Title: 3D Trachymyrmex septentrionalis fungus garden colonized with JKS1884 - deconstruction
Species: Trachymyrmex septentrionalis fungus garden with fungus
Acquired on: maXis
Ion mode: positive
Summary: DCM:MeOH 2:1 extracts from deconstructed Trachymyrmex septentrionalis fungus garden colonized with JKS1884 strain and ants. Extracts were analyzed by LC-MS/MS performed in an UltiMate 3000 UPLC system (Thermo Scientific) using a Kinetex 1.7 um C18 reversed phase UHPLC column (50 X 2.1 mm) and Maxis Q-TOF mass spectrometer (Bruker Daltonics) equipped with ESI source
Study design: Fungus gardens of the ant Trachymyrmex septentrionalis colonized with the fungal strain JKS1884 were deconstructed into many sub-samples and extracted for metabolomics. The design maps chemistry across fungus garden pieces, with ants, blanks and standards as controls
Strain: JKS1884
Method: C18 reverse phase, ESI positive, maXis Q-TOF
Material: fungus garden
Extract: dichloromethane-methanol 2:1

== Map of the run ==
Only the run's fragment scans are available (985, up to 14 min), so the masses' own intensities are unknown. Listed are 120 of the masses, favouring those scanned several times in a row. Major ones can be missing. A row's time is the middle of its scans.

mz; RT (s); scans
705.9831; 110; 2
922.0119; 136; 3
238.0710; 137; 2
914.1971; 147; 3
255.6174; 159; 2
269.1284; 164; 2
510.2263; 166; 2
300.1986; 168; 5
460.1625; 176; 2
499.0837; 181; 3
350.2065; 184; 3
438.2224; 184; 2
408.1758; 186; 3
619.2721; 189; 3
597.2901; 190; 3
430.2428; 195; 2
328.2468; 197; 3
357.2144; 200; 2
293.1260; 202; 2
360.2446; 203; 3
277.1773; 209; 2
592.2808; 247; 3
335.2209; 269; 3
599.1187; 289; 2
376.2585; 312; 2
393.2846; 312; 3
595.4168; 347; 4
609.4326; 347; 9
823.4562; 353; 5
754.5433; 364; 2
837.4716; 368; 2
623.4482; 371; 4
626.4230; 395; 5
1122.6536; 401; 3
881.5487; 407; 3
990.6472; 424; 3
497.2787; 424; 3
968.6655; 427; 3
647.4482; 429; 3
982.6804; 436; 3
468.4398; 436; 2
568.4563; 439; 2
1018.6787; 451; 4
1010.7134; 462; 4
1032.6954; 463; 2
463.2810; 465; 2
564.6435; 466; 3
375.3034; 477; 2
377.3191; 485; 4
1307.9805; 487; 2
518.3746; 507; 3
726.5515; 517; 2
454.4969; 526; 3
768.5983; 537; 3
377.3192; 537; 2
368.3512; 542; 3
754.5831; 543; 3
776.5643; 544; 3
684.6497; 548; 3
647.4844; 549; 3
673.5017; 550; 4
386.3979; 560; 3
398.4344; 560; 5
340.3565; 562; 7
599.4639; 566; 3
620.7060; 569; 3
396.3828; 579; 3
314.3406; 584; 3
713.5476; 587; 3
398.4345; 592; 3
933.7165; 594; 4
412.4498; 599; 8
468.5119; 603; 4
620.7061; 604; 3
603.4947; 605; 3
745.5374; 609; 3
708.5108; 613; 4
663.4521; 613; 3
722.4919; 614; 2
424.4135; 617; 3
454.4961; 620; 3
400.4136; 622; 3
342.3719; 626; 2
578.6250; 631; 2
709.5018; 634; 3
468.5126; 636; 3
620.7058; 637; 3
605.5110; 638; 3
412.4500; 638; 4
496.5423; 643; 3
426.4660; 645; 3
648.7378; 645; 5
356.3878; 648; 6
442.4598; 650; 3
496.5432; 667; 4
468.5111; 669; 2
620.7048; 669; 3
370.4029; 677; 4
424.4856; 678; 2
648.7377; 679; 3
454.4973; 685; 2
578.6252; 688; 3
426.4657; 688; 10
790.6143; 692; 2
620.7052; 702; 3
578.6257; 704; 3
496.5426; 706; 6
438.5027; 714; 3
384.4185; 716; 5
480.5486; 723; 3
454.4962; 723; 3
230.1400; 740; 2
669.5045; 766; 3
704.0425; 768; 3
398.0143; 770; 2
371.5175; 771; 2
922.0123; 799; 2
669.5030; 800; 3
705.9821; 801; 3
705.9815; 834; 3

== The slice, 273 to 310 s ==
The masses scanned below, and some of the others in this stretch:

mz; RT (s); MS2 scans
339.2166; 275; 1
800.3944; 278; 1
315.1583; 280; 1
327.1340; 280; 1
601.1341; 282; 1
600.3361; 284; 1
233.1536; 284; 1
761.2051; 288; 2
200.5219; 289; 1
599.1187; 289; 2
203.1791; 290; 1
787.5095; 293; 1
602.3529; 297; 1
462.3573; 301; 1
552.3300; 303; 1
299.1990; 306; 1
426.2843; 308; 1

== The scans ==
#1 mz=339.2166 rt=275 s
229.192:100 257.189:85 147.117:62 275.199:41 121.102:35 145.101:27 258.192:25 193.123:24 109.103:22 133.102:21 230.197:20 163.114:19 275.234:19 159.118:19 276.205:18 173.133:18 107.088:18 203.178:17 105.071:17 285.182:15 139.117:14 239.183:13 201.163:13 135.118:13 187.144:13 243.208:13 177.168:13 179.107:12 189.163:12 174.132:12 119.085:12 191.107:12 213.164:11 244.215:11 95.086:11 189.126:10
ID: Ion formula C19H31O5+; adduct and structure open. This scan alone may not settle the call.

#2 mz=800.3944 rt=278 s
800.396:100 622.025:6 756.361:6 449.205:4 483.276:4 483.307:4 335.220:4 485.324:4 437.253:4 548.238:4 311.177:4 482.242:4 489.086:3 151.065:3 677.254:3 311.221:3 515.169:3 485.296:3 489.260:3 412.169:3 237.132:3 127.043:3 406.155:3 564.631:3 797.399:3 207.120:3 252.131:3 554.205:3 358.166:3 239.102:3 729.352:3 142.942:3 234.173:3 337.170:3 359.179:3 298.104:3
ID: Best ion formula, uncertain: C40H55N7NaO9+. This ion alone may not settle the call. Estimated probability 0.73.
Peak formulas, by exact mass: 252.131 C7H18N5O5+; 554.205 C30H31N2NaO7+•; 756.361 C39H51N5NaO9+; 800.396 C40H55N7NaO9+ (precursor)

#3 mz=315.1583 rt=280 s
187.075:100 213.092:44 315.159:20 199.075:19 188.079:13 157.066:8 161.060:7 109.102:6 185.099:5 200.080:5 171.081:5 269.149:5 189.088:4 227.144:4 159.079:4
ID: [M+H]+ of C19H22O4; best candidate, uncertain: CC(=O)c1ccc2c(c1)C(=O)CC1C(C)(C(=O)O)CCCC21C. Estimated probability 0.58. Likely class: Prenol lipids.
Candidates for C19H22O4 [M+H]+, with the chance of each: CC(=O)c1ccc2c(c1)C(=O)CC1C(C)(C(=O)O)CCCC21C (58%); none of these (42%)
Peak formulas, by exact mass: 109.102 C8H13+; 157.066 C11H9O+; 161.060 C10H9O2+; 171.081 C12H11O+; 187.075 C12H11O2+; 199.075 C13H11O2+; 213.092 C14H13O2+; 227.144 C16H19O+; 315.159 C19H23O4+ (precursor)

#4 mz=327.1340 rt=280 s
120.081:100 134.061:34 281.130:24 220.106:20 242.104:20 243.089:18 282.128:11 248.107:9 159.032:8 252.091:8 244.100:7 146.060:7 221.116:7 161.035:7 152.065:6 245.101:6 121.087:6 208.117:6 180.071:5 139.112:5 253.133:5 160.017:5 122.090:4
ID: Best ion formula, uncertain: C18H19N2O4+. Estimated probability 0.60. Likely class: Carboxylic acids and derivatives.
Peak formulas, by exact mass: 120.081 C8H10N+; 134.061 C8H8NO+; 146.060 C9H8NO+; 161.035 C8H5N2O2+; 242.104 C14H14N2O2+•; 243.089 C14H13NO3+•; 248.107 C17H14NO+; 253.133 C16H17N2O+; 281.130 C17H17N2O2+

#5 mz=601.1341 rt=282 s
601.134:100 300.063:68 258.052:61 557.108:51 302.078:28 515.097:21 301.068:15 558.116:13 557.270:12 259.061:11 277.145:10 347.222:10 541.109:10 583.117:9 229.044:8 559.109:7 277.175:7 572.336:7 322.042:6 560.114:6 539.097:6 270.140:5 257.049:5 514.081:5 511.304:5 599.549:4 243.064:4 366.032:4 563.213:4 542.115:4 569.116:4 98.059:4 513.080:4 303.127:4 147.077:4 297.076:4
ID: [M+H]+ of C32H24O12; best candidate, uncertain: CC(=O)Cc1cc(=O)c2c(O)c3c(O)cc(O)c(-c4c(O)cc(O)c5c(O)c6c(=O)cc(CC(C)O)oc6cc45)c3cc2o1. Estimated probability 0.68.
Candidates for C32H24O12 [M+H]+, with the chance of each: CC(=O)Cc1cc(=O)c2c(O)c3c(O)cc(O)c(-c4c(O)cc(O)c5c(O)c6c(=O)cc(CC(C)O)oc6cc45)c3cc2o1 (68%); none of these (32%)
Peak formulas, by exact mass: 243.064 C14H11O4+; 258.052 C14H10O5+•; 259.061 C14H11O5+; 297.076 C17H13O5+; 300.063 C16H12O6+•; 302.078 C16H14O6+•; 513.080 C28H17O10+; 515.097 C28H19O10+; 539.097 C30H19O10+; 557.108 C30H21O11+; 558.116 C30H22O11+•; 601.134 C32H25O12+ (precursor)

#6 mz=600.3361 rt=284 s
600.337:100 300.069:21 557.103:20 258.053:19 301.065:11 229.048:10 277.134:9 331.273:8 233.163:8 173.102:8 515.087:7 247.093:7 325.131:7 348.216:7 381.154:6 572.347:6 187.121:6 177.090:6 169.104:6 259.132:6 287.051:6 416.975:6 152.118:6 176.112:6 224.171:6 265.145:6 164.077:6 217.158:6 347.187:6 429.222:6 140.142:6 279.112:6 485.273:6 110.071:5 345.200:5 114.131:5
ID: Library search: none. No confident formula. Low-mass fragments fit 152.118 C8H14N3+, 110.071 C5H8N3+. Often a marker: 110.071 (histidine immonium); isomers are possible.

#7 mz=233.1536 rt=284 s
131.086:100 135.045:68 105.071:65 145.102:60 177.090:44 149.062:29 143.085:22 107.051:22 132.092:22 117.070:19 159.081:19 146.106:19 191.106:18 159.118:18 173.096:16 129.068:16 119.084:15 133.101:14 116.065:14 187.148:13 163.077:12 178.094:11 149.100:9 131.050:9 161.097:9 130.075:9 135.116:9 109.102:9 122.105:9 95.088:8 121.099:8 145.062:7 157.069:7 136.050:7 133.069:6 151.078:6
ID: Best ion formula, uncertain: C15H21O2+. This ion alone may not settle the call. Estimated probability 0.82.
Peak formulas, by exact mass: 109.102 C8H13+; 117.070 C9H9+; 131.050 C9H7O+; 131.086 C10H11+; 133.101 C10H13+; 143.085 C11H11+; 145.102 C11H13+; 159.081 C11H11O+; 161.097 C11H13O+; 163.077 C10H11O2+; 173.096 C12H13O+; 177.090 C11H13O2+; 187.148 C14H19+; 191.106 C12H15O2+

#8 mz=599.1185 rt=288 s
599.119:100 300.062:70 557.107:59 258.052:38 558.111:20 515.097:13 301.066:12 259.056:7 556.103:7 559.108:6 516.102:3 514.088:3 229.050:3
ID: Best ion formula, uncertain: C32H23O12+. Estimated probability 0.82. Likely class: Naphthopyrans.
Peak formulas, by exact mass: 229.050 C13H9O4+; 258.052 C14H10O5+•; 300.062 C16H12O6+•; 515.097 C28H19O10+; 556.103 C30H20O11+•; 557.107 C30H21O11+; 599.119 C32H23O12+ (precursor)

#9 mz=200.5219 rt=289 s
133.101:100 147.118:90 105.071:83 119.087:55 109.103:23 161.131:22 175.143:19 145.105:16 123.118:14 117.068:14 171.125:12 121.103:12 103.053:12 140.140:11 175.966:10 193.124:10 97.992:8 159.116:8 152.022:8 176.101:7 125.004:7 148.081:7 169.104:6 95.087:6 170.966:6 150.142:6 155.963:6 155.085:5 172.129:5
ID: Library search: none. No confident formula.

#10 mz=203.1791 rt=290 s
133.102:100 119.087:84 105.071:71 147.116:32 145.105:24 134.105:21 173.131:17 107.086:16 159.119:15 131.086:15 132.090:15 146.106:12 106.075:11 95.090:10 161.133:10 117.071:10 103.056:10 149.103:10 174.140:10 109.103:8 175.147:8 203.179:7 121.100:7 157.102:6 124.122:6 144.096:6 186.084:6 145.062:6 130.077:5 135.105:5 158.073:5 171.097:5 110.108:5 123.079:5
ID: Ion formula C15H23+; adduct and structure open. This scan alone may not settle the call.

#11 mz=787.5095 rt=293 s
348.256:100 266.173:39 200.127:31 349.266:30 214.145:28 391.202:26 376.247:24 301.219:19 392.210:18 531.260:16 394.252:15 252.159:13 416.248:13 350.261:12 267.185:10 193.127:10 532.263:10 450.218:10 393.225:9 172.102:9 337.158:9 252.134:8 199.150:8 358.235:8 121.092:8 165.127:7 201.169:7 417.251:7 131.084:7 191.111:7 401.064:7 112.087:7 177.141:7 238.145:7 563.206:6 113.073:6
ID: Best ion formula, uncertain: C44H71N2O10+. This ion alone may not settle the call. Estimated probability 0.75.
Peak formulas, by exact mass: 214.145 C11H20NO3+; 238.145 C13H20NO3+; 252.159 C14H22NO3+; 267.185 C18H23N2+; 337.158 C25H21O+; 348.256 C24H32N2+•; 349.266 C24H33N2+; 391.202 C24H27N2O3+; 392.210 C24H28N2O3+•; 393.225 C17H33N2O8+; 394.252 C29H32N+; 416.248 C17H38NO10+; 417.251 C21H37O8+; 531.260 C29H39O9+

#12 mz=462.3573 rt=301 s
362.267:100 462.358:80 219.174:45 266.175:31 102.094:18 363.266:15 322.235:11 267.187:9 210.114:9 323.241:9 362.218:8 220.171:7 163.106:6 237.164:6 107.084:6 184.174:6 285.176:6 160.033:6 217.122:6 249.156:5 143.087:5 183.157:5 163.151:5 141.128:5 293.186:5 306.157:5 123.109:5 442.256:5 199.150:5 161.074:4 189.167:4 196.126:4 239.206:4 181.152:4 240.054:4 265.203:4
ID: Ion C28H48NO4+, likely [M+H]+ of C28H47NO4; structure open.

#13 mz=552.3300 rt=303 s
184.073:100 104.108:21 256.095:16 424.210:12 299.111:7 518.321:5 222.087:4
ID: A weak lead: LPC 18:2;O2, C26H50NO9P, [M+H]+. Estimated probability 0.88.
Peak formulas, by exact mass: 104.108 C5H14NO+; 184.073 C5H15NO4P+; 256.095 C8H19NO6P+; 424.210 C18H35NO8P+

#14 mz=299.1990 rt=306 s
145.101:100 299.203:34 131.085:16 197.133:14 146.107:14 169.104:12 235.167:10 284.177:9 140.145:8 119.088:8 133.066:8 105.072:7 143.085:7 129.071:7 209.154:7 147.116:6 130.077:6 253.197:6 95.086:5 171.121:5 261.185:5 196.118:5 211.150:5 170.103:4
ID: Ion C20H27O2+, likely [M+H]+ of C20H26O2; structure open. Estimated probability 0.81.
Peak formulas, by exact mass: 95.086 C7H11+; 131.085 C10H11+; 143.085 C11H11+; 145.101 C11H13+; 197.133 C15H17+; 209.154 C13H21O2+; 253.197 C19H25+; 261.185 C17H25O2+; 299.203 C20H27O2+ (precursor)

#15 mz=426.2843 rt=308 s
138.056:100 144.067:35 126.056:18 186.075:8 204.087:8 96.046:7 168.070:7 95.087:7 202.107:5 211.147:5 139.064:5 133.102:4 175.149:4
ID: Ion formula C23H40NO6+; adduct and structure open. This scan alone may not settle the call.

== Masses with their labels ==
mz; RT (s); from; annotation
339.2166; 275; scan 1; probably C19H31O5+
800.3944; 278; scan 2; tentatively C40H55N7NaO9+
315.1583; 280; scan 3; tentatively CC(=O)c1ccc2c(c1)C(=O)CC1C(C)(C(=O)O)CCCC21C, C19H22O4 [M+H]+
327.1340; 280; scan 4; tentatively C18H19N2O4+
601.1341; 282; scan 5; tentatively CC(=O)Cc1cc(=O)c2c(O)c3c(O)cc(O)c(-c4c(O)cc(O)c5c(O)c6c(=O)cc(CC(C)O)oc6cc45)c3cc2o1, C32H24O12 [M+H]+
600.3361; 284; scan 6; unassigned
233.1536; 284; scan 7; tentatively C15H21O2+
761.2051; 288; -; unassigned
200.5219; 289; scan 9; unassigned
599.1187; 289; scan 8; tentatively C32H23O12+
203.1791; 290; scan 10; probably C15H23+
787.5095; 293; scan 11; tentatively C44H71N2O10+
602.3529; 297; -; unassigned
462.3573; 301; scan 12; probably C28H47NO4 [M+H]+
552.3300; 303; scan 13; tentatively LPC 18:2;O2, C26H50NO9P [M+H]+
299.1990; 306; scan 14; probably C20H26O2 [M+H]+
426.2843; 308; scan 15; probably C23H40NO6+